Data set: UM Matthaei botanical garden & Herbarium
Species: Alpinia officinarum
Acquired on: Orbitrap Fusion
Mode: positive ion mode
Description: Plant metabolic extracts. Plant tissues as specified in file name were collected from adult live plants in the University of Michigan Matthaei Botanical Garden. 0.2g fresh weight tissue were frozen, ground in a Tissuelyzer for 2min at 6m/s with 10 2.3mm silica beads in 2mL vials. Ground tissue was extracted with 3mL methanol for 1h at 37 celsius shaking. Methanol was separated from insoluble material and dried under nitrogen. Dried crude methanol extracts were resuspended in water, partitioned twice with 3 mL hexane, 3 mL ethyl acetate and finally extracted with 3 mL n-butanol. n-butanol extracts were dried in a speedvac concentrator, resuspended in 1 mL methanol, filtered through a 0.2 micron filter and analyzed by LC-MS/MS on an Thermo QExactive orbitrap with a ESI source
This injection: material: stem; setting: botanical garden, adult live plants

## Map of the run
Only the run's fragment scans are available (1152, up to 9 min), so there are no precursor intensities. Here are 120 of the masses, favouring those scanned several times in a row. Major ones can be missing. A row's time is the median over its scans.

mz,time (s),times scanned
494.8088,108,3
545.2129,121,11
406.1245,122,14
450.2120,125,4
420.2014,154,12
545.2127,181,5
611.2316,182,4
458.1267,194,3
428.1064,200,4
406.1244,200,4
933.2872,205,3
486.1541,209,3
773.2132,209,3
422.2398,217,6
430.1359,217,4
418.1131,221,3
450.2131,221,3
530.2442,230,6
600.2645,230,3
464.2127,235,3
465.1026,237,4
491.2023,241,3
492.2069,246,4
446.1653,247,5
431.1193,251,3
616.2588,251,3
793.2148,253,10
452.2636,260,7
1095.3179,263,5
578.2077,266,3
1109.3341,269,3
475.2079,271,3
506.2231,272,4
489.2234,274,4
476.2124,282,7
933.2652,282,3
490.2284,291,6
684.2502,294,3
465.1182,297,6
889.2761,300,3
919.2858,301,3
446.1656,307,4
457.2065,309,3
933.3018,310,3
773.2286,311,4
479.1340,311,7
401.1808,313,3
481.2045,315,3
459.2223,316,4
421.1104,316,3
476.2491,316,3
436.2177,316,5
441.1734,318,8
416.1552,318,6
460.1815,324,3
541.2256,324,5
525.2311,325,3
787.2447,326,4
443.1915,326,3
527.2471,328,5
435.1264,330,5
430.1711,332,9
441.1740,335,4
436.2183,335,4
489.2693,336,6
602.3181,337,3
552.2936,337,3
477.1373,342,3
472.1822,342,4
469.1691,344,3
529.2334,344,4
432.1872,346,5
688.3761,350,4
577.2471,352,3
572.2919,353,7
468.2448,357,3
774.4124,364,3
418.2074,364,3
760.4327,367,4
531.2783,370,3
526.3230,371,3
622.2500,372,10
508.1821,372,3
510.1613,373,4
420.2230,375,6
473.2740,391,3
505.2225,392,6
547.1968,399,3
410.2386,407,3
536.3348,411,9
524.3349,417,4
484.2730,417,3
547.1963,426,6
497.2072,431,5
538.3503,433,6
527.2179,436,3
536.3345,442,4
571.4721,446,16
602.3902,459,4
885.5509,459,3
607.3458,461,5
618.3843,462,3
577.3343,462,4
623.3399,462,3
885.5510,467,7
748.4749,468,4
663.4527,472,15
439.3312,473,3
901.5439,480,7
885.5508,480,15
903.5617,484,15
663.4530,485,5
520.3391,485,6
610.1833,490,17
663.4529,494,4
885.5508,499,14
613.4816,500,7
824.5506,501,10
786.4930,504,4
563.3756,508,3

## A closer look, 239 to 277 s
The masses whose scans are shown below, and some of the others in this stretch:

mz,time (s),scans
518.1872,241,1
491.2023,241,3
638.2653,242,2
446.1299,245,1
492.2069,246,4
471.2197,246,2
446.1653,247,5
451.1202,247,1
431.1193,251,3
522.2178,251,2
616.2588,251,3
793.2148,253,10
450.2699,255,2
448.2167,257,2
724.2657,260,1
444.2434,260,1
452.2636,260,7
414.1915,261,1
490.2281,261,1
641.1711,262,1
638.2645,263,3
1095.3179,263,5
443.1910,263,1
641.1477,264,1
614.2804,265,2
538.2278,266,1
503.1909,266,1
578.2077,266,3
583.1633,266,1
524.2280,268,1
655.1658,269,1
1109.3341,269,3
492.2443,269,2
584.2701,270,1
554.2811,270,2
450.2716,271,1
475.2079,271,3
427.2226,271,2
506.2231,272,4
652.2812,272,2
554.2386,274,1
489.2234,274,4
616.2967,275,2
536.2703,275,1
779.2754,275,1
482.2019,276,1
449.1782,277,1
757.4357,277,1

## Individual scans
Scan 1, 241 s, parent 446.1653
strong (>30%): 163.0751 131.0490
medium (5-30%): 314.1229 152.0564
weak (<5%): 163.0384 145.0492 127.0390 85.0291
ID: Ion C20H24N5O7+, likely [M+H]+ of C20H23N5O7; structure open. Estimated probability 0.70.
Fragment ions:
- 131.0490: C9H7O+
- 152.0564: C5H6N5O+
- 163.0751: C10H11O2+
- 314.1229: C14H20NO7+
Chance of each structure for C20H23N5O7 [M+H]+:
- COc1cc(C=CCNc2nc3c(ncn3C3OC(CO)C(O)C3O)c(=O)[nH]2)ccc1O (in silico) 0.16
- other 0.84

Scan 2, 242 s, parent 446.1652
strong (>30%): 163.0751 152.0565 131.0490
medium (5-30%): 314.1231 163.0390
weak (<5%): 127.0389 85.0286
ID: Ion C20H24N5O7+, likely [M+H]+ of C20H23N5O7; structure open. Estimated probability 0.70.
Fragment ions:
- 127.0389: C6H7O3+
- 131.0490: C9H7O+
- 152.0565: C5H6N5O+
- 163.0390: C9H7O3+
- 163.0751: C10H11O2+
- 314.1231: C14H20NO7+
Chance of each structure for C20H23N5O7 [M+H]+:
- COc1cc(C=CCNc2nc3c(ncn3C3OC(CO)C(O)C3O)c(=O)[nH]2)ccc1O (in silico) 0.16
- other 0.84

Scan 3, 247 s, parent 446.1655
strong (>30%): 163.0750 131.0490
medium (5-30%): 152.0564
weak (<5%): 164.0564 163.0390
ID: Ion C20H24N5O7+, likely [M+H]+ of C20H23N5O7; structure open. Estimated probability 0.70.
Fragment ions:
- 131.0490: C9H7O+
- 152.0564: C5H6N5O+
- 163.0750: C10H11O2+
Chance of each structure for C20H23N5O7 [M+H]+:
- COc1cc(C=CCNc2nc3c(ncn3C3OC(CO)C(O)C3O)c(=O)[nH]2)ccc1O (in silico) 0.16
- other 0.84

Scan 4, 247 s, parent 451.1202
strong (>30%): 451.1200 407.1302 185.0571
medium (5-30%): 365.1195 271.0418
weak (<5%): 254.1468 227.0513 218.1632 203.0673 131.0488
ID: Ion C19H24NaO11+, likely [M+Na]+ of C19H24O11; structure open. Estimated probability 0.99.
Fragment ions:
- 131.0488: C9H7O+
- 185.0571: C10H10NaO2+
- 203.0673: C10H12NaO3+
- 271.0418: C9H12NaO8+
- 365.1195: C16H22NaO8+
- 407.1302: C18H24NaO9+
- 451.1200: precursor
Chance of each structure for C19H24O11 [M+Na]+:
- COc1cc(C=CCO)ccc1OC1OC(COC(=O)CC(=O)O)C(O)C(O)C1O (in silico) 0.13
- other 0.87

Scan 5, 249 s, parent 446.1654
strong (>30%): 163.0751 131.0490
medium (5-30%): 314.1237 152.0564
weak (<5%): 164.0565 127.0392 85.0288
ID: Appears at about the same time as scan 4, and the two masses fit one molecule, C19H24O11, as [M+Na]+ there and [M+NH4]+ here. Going by this scan only: Ion C20H24N5O7+, likely [M+H]+ of C20H23N5O7; structure open. Estimated probability 0.70.
Fragment ions:
- 85.0288: C4H5O2+
- 127.0392: C6H7O3+
- 131.0490: C9H7O+
- 152.0564: C5H6N5O+
- 163.0751: C10H11O2+
Chance of each structure for C20H23N5O7 [M+H]+:
- COc1cc(C=CCNc2nc3c(ncn3C3OC(CO)C(O)C3O)c(=O)[nH]2)ccc1O (in silico) 0.16
- other 0.84

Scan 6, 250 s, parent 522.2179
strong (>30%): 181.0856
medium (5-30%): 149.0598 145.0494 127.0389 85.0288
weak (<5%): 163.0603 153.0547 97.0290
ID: [M+NH4]+ of C22H32O13; a weak lead is C=CCc1cc(OC)c(OC2OC(CO)C(O)C(O)C2O)c(OC2OC(CO)C(O)C(O)C2O)c1 or something close to it. Estimated probability 0.51.
Fragment ions:
- 85.0288: C4H5O2+
- 97.0290: C5H5O2+
- 127.0389: C6H7O3+
- 145.0494: C6H9O4+
- 149.0598: C9H9O2+
- 163.0603: C6H11O5+
- 181.0856: C10H13O3+

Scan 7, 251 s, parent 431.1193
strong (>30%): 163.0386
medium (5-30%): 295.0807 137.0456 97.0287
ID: Ion C19H19N4O8+, likely [M+H]+ of C19H18N4O8; structure open. Estimated probability 0.99.
Fragment ions:
- 97.0287: C5H5O2+
- 137.0456: C5H5N4O+
- 163.0386: C9H7O3+
- 295.0807: C14H15O7+

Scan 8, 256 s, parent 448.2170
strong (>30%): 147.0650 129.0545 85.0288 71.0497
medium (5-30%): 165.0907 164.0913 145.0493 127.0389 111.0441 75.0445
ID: [M+NH4]+ of C20H30O10; a weak lead is CC1OC(OC2C(O)C(CO)OC(OCCc3ccccc3)C2O)C(O)C(O)C1O or something close to it. Estimated probability 0.52.
Fragment ions:
- 71.0497: C4H7O+
- 75.0445: C3H7O2+
- 85.0288: C4H5O2+
- 111.0441: C6H7O2+
- 127.0389: C6H7O3+
- 129.0545: C6H9O3+
- 145.0493: C6H9O4+
- 147.0650: C6H11O4+
- 164.0913: C6H14NO4+
- 165.0907: C10H13O2+

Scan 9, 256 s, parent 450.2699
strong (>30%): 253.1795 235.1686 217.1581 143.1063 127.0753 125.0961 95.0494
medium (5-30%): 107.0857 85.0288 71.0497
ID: Ion C21H40NO9+, likely [M+NH4]+ of C21H36O9; structure open. Estimated probability 0.93.
Fragment ions:
- 71.0497: C4H7O+
- 85.0288: C4H5O2+
- 95.0494: C6H7O+
- 107.0857: C8H11+
- 125.0961: C8H13O+
- 127.0753: C7H11O2+
- 143.1063: C8H15O2+
- 217.1581: C15H21O+
- 235.1686: C15H23O2+
- 253.1795: C15H25O3+

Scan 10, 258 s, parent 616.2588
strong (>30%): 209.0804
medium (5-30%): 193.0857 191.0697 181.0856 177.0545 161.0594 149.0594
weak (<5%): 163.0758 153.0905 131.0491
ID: [M+NH4]+ of C28H38O14; a weak lead is COc1cc(C=CCO)cc(OC)c1OC(CO)C(O)c1cc(OC)c(OC2OC(CO)C(O)C(O)C2O)c(OC)c1 or something close to it. Estimated probability 0.52. Class: Lignan glycosides.
Fragment ions:
- 131.0491: C9H7O+
- 149.0594: C9H9O2+
- 153.0905: C9H13O2+
- 161.0594: C10H9O2+
- 163.0758: C10H11O2+
- 177.0545: C10H9O3+
- 181.0856: C10H13O3+
- 191.0697: C11H11O3+
- 193.0857: C11H13O3+
- 209.0804: C11H13O4+
Chance of each structure for C28H38O14 [M+NH4]+:
- COc1cc(C=CCO)cc(OC)c1OC(CO)C(O)c1cc(OC)c(OC2OC(CO)C(O)C(O)C2O)c(OC)c1 0.11
- COc1cc(C(O)C(COC2OC(CO)C(O)C(O)C2O)Oc2c(OC)cc(C=CCO)cc2OC)cc(OC)c1O 0.09
- COc1cc(C(O)C(CO)Oc2c(OC)cc(C=CCOC3OC(CO)C(O)C(O)C3O)cc2OC)cc(OC)c1O 0.04
- COc1cc(C(O)C(COC2C(O)OC(CO)C(O)C2O)Oc2c(OC)cc(C=CCO)cc2OC)cc(OC)c1O 0.03
- other 0.73

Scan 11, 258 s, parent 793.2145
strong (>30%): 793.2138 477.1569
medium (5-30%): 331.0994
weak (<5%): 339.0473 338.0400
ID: [M+Na]+ of C34H42O20: Typhaneoside, COc1cc(-c2oc3cc(O)cc(O)c3c(=O)c2OC2OC(COC3OC(C)C(O)C(O)C3O)C(O)C(O)C2OC2OC(C)C(O)C(O)C2O)ccc1O, or an isomer much like it. Estimated probability 0.99. Class: Flavonoids.
Fragment ions:
- 331.0994: C12H20NaO9+
- 477.1569: C18H30NaO13+
- 793.2138: precursor

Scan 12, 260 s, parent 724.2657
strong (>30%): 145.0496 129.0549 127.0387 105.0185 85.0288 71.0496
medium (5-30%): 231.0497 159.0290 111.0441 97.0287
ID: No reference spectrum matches. No confident formula. Small ions: 159.0290 C6H7O5+, 145.0496 C6H9O4+, 129.0549 C6H9O3+, 127.0387 C6H7O3+, 111.0441 C6H7O2+, 105.0185 C3H5O4+, 97.0287 C5H5O2+, 85.0288 C4H5O2+, 71.0496 C4H7O+.

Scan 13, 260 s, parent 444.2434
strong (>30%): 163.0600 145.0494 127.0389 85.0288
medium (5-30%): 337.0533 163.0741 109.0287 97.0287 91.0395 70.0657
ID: Ion C18H38NO11+, likely [M+NH4]+ of C18H34O11; structure open. Estimated probability 0.96.
Fragment ions:
- 85.0288: C4H5O2+
- 91.0395: C3H7O3+
- 97.0287: C5H5O2+
- 109.0287: C6H5O2+
- 127.0389: C6H7O3+
- 145.0494: C6H9O4+
- 163.0600: C6H11O5+
Chance of each structure for C18H34O11 [M+NH4]+:
- CCCCCCOC1OC(CO)C(OC2OC(CO)C(O)C(O)C2O)C(O)C1O 0.25
- CCCCCCOC1OC(COC2OC(CO)C(O)C(O)C2O)C(O)C(O)C1O 0.04
- other 0.71

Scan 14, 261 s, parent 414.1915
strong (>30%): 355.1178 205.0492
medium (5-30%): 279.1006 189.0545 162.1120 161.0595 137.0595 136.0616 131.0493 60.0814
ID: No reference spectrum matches. Tentative formulas, best first: C23H28NO6+ 0.46. Mass differences fit C3H9N to 355.1178. Small ions: 136.0616 C5H6N5+, 60.0814 C3H10N+.

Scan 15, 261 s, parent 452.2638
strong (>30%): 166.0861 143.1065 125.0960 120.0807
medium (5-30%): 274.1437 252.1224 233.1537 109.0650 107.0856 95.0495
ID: Ion C24H38NO7+, likely [M+H]+ of C24H37NO7; structure open. Estimated probability 0.93.
Fragment ions:
- 95.0495: C6H7O+
- 107.0856: C8H11+
- 109.0650: C7H9O+
- 120.0807: C8H10N+
- 125.0960: C8H13O+
- 143.1065: C8H15O2+
- 166.0861: C9H12NO2+
- 233.1537: C15H21O2+
- 252.1224: C13H18NO4+
- 274.1437: C16H20NO3+

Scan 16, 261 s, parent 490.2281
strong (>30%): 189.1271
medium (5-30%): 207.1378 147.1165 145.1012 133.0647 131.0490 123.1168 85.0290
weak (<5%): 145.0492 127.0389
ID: Ion C22H36NO11+, likely [M+NH4]+ of C22H32O11; structure open. Estimated probability 0.97.
Fragment ions:
- 85.0290: C4H5O2+
- 123.1168: C9H15+
- 127.0389: C6H7O3+
- 131.0490: C9H7O+
- 133.0647: C9H9O+
- 145.0492: C6H9O4+
- 145.1012: C11H13+
- 147.1165: C11H15+
- 189.1271: C13H17O+
- 207.1378: C13H19O2+

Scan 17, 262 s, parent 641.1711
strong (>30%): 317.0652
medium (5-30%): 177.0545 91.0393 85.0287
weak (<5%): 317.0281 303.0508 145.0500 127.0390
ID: Ion C28H33O17+, likely [M+H]+ of C28H32O17; structure open. Estimated probability 0.92.
Fragment ions:
- 85.0287: C4H5O2+
- 91.0393: C3H7O3+
- 127.0390: C6H7O3+
- 177.0545: C10H9O3+
- 317.0281: C15H9O8+
- 317.0652: C16H13O7+

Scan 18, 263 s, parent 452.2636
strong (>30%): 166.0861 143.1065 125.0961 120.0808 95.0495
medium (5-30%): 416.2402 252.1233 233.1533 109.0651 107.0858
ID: The ion is C24H38NO7+. Estimated probability 0.99.
Fragment ions:
- 95.0495: C6H7O+
- 107.0858: C8H11+
- 109.0651: C7H9O+
- 120.0808: C8H10N+
- 125.0961: C8H13O+
- 143.1065: C8H15O2+
- 166.0861: C9H12NO2+
- 233.1533: C15H21O2+
- 252.1233: C13H18NO4+

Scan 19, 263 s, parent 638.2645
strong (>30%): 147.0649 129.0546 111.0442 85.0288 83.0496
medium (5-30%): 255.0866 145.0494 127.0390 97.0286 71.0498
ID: Ion C27H44NO16+, likely [M+NH4]+ of C27H40O16; structure open. Estimated probability 0.98.
Fragment ions:
- 71.0498: C4H7O+
- 83.0496: C5H7O+
- 85.0288: C4H5O2+
- 97.0286: C5H5O2+
- 111.0442: C6H7O2+
- 127.0390: C6H7O3+
- 129.0546: C6H9O3+
- 145.0494: C6H9O4+
- 147.0649: C6H11O4+
- 255.0866: C12H15O6+

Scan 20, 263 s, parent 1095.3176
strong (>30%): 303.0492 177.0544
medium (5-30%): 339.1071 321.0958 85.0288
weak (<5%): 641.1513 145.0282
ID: Ion C49H59O28+, likely [M+H]+ of C49H58O28; structure open. Estimated probability 0.96.
Fragment ions:
- 85.0288: C4H5O2+
- 145.0282: C9H5O2+
- 177.0544: C10H9O3+
- 303.0492: C15H11O7+
- 321.0958: C16H17O7+
- 339.1071: C16H19O8+
- 641.1513: C31H29O15+

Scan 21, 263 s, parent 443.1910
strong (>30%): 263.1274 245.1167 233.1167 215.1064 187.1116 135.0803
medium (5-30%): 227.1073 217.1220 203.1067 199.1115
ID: Ion C21H31O10+, likely [M+H]+ of C21H30O10; structure open. Estimated probability 0.98.
Fragment ions:
- 135.0803: C9H11O+
- 187.1116: C13H15O+
- 199.1115: C14H15O+
- 203.1067: C13H15O2+
- 215.1064: C14H15O2+
- 217.1220: C14H17O2+
- 227.1073: C15H15O2+
- 233.1167: C14H17O3+
- 245.1167: C15H17O3+
- 263.1274: C15H19O4+
Chance of each structure for C21H30O10 [M+H]+:
- CC(C=CC1(O)C(C)=CC(=O)CC1(C)COC1OC(CO)C(O)C(O)C1O)=CC(=O)O 0.08
- CC(C=CC1(O)C(COC2OC(CO)C(O)C(O)C2O)=CC(=O)CC1(C)C)=CC(=O)O 0.05
- other 0.87

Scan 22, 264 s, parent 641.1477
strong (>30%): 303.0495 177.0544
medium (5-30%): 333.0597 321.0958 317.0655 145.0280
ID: The ion is C31H29O15+. Estimated probability 0.99.
Fragment ions:
- 145.0280: C9H5O2+
- 177.0544: C10H9O3+
- 303.0495: C15H11O7+
- 317.0655: C16H13O7+
- 321.0958: C16H17O7+
- 333.0597: C16H13O8+

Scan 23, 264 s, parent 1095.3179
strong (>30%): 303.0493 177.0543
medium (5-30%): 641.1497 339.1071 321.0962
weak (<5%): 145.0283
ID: Ion C49H59O28+, likely [M+H]+ of C49H58O28; structure open. Estimated probability 0.96.
Fragment ions:
- 145.0283: C9H5O2+
- 177.0543: C10H9O3+
- 303.0493: C15H11O7+
- 321.0962: C16H17O7+
- 339.1071: C16H19O8+
- 641.1497: C31H29O15+

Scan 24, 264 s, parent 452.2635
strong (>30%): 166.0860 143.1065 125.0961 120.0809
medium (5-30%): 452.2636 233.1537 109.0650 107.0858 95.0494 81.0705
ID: Ion C24H38NO7+, likely [M+H]+ of C24H37NO7; structure open. Estimated probability 0.93.
Fragment ions:
- 81.0705: C6H9+
- 95.0494: C6H7O+
- 107.0858: C8H11+
- 109.0650: C7H9O+
- 120.0809: C8H10N+
- 125.0961: C8H13O+
- 143.1065: C8H15O2+
- 166.0860: C9H12NO2+
- 233.1537: C15H21O2+
- 452.2636: precursor

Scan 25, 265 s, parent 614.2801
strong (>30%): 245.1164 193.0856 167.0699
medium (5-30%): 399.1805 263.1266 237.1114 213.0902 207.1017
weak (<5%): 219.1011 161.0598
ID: Ion C29H44NO13+, likely [M+NH4]+ of C29H40O13; structure open. Estimated probability 0.98.
Fragment ions:
- 161.0598: C10H9O2+
- 167.0699: C9H11O3+
- 193.0856: C11H13O3+
- 207.1017: C12H15O3+
- 213.0902: C14H13O2+
- 237.1114: C13H17O4+
- 245.1164: C15H17O3+

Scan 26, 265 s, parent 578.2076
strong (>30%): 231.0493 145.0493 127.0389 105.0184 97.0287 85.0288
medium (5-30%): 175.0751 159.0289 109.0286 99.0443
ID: Ion C24H36NO15+, likely [M+NH4]+ of C24H32O15; structure open. Estimated probability 0.99.
Fragment ions:
- 85.0288: C4H5O2+
- 97.0287: C5H5O2+
- 99.0443: C5H7O2+
- 105.0184: C3H5O4+
- 109.0286: C6H5O2+
- 127.0389: C6H7O3+
- 145.0493: C6H9O4+
- 159.0289: C6H7O5+
- 175.0751: C11H11O2+
- 231.0493: C9H11O7+

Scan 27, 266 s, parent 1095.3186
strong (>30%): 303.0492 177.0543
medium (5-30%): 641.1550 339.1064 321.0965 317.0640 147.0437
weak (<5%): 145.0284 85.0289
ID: Ion C49H59O28+, likely [M+H]+ of C49H58O28; structure open. Estimated probability 0.96. Class: Flavonoids.
Fragment ions:
- 147.0437: C9H7O2+
- 177.0543: C10H9O3+
- 303.0492: C15H11O7+
- 321.0965: C16H17O7+
- 339.1064: C16H19O8+
- 641.1550: C24H33O20+

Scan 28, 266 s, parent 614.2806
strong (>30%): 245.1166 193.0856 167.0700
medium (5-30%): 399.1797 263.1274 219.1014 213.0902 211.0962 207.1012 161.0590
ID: Ion C29H44NO13+, likely [M+NH4]+ of C29H40O13; structure open. Estimated probability 0.99.
Fragment ions:
- 161.0590: C10H9O2+
- 167.0700: C9H11O3+
- 193.0856: C11H13O3+
- 207.1012: C12H15O3+
- 211.0962: C11H15O4+
- 213.0902: C14H13O2+
- 219.1014: C13H15O3+
- 245.1166: C15H17O3+
- 263.1274: C15H19O4+

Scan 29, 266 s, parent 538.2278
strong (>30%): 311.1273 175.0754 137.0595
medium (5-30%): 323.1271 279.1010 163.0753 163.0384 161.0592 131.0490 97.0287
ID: [M+NH4]+ of C26H32O11; a weak lead is COc1cc(C2Oc3c(OC)cc(C=CCO)cc3C2COC2OC(CO)C(O)C(O)C2O)ccc1O or something close to it. Estimated probability 0.51.
Fragment ions:
- 97.0287: C5H5O2+
- 131.0490: C9H7O+
- 137.0595: C8H9O2+
- 161.0592: C10H9O2+
- 163.0384: C9H7O3+
- 163.0753: C10H11O2+
- 175.0754: C11H11O2+
- 279.1010: C18H15O3+
- 311.1273: C19H19O4+

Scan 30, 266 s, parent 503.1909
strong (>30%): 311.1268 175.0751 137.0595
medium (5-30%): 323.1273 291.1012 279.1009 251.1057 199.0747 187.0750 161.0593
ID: Elutes with scan 29, and together they fit one molecule, C26H32O11, as [M+NH4]+ there and [M+H-H2O]+ here. The ion is then C26H31O10+.
Fragment ions:
- 137.0595: C8H9O2+
- 161.0593: C10H9O2+
- 175.0751: C11H11O2+
- 187.0750: C12H11O2+
- 199.0747: C13H11O2+
- 251.1057: C17H15O2+
- 279.1009: C18H15O3+
- 291.1012: C19H15O3+
- 311.1268: C19H19O4+
- 323.1273: C20H19O4+

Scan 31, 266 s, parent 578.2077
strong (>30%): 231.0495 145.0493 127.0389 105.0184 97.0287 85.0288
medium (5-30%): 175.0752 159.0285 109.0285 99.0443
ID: Ion C24H36NO15+, likely [M+NH4]+ of C24H32O15; structure open. Estimated probability 0.99.
Fragment ions:
- 85.0288: C4H5O2+
- 97.0287: C5H5O2+
- 99.0443: C5H7O2+
- 105.0184: C3H5O4+
- 109.0285: C6H5O2+
- 127.0389: C6H7O3+
- 145.0493: C6H9O4+
- 159.0285: C6H7O5+
- 175.0752: C11H11O2+
- 231.0495: C9H11O7+

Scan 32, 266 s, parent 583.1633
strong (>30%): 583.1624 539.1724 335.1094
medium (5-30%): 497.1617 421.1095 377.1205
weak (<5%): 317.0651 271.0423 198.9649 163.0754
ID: Appears at about the same time as scan 26, and together they fit one molecule, C24H32O15, as [M+NH4]+ there and [M+Na]+ here. So this ion is probably C24H32NaO15+.
Fragment ions:
- 335.1094: C15H20NaO7+
- 377.1205: C17H22NaO8+
- 421.1095: C18H22NaO10+
- 497.1617: C21H30NaO12+
- 539.1724: C23H32NaO13+
- 583.1624: precursor

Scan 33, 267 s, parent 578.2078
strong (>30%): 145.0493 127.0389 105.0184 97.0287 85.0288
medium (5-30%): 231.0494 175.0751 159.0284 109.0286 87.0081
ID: Ion C24H36NO15+, likely [M+NH4]+ of C24H32O15; structure open. Estimated probability 0.99.
Fragment ions:
- 85.0288: C4H5O2+
- 87.0081: C3H3O3+
- 97.0287: C5H5O2+
- 105.0184: C3H5O4+
- 109.0286: C6H5O2+
- 127.0389: C6H7O3+
- 145.0493: C6H9O4+
- 159.0284: C6H7O5+
- 175.0751: C11H11O2+
- 231.0494: C9H11O7+

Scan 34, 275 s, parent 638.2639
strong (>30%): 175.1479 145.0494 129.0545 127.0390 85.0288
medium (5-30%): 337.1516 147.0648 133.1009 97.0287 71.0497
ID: Ion C27H44NO16+, likely [M+NH4]+ of C27H40O16; structure open. Estimated probability 0.95.
Fragment ions:
- 71.0497: C4H7O+
- 85.0288: C4H5O2+
- 97.0287: C5H5O2+
- 127.0390: C6H7O3+
- 129.0545: C6H9O3+
- 133.1009: C10H13+
- 145.0494: C6H9O4+
- 147.0648: C6H11O4+
- 175.1479: C13H19+
- 337.1516: C17H23NO6+•

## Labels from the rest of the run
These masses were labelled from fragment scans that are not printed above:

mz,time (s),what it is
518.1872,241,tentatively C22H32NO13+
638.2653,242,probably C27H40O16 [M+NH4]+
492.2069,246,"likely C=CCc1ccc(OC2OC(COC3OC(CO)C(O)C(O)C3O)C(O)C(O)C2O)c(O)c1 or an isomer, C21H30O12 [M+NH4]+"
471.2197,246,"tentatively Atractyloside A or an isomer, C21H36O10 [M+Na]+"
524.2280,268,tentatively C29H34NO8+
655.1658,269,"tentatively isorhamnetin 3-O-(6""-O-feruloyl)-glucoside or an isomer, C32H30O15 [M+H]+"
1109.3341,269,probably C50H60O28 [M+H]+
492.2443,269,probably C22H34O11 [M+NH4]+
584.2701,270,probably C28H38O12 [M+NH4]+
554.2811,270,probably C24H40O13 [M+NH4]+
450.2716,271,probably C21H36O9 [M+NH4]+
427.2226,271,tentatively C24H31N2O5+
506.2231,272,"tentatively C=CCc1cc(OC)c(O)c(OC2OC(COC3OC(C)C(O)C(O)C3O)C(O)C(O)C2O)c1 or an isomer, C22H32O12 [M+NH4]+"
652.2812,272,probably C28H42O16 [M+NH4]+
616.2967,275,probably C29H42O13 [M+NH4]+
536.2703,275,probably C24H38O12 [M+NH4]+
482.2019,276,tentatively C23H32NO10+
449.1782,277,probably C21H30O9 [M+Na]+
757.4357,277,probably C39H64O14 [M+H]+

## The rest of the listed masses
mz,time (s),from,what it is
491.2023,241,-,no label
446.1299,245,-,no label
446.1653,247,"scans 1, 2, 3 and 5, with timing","probably C20H23N5O7 [M+H]+, though it may just be [M+NH4]+ of the molecule that gives 451.1202 (C19H24O11)"
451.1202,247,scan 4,probably C19H24O11 [M+Na]+
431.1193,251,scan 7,probably C19H18N4O8 [M+H]+
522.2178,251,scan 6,"tentatively C=CCc1cc(OC)c(OC2OC(CO)C(O)C(O)C2O)c(OC2OC(CO)C(O)C(O)C2O)c1 or an isomer, C22H32O13 [M+NH4]+"
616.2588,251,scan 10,"tentatively COc1cc(C=CCO)cc(OC)c1OC(CO)C(O)c1cc(OC)c(OC2OC(CO)C(O)C(O)C2O)c(OC)c1 or an isomer, C28H38O14 [M+NH4]+"
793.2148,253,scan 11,"Typhaneoside or an isomer, C34H42O20 [M+Na]+"
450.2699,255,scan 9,probably C21H36O9 [M+NH4]+
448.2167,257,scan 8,"tentatively CC1OC(OC2C(O)C(CO)OC(OCCc3ccccc3)C2O)C(O)C(O)C1O or an isomer, C20H30O10 [M+NH4]+"
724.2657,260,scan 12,no label
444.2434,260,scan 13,probably C18H34O11 [M+NH4]+
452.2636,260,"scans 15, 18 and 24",probably C24H37NO7 [M+H]+
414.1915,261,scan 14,no label
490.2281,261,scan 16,probably C22H32O11 [M+NH4]+
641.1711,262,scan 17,probably C28H32O17 [M+H]+
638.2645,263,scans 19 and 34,probably C27H40O16 [M+NH4]+
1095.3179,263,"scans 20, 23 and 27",probably C49H58O28 [M+H]+
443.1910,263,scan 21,probably C21H30O10 [M+H]+
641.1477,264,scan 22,C31H29O15+
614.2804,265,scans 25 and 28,probably C29H40O13 [M+NH4]+
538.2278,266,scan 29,"tentatively COc1cc(C2Oc3c(OC)cc(C=CCO)cc3C2COC2OC(CO)C(O)C(O)C2O)ccc1O or an isomer, C26H32O11 [M+NH4]+"
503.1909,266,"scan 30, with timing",probably [M+H-H2O]+ of the molecule that gives 538.2278 (C26H32O11)
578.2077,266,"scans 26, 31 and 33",probably C24H32O15 [M+NH4]+
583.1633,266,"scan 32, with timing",probably [M+Na]+ of the molecule that gives 578.2077 (C24H32O15)
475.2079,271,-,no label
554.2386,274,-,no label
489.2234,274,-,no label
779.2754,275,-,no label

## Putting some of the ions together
- At 266 s, 2 masses probably come from one molecule, tentatively COc1cc(C2Oc3c(OC)cc(C=CCO)cc3C2COC2OC(CO)C(O)C(O)C2O)ccc1O or an isomer (C26H32O11): 538.2278 [M+NH4]+ and 503.1909 [M+H-H2O]+.
- At 266 s, 2 masses probably come from one molecule, C24H32O15: 578.2077 [M+NH4]+ and 583.1633 [M+Na]+.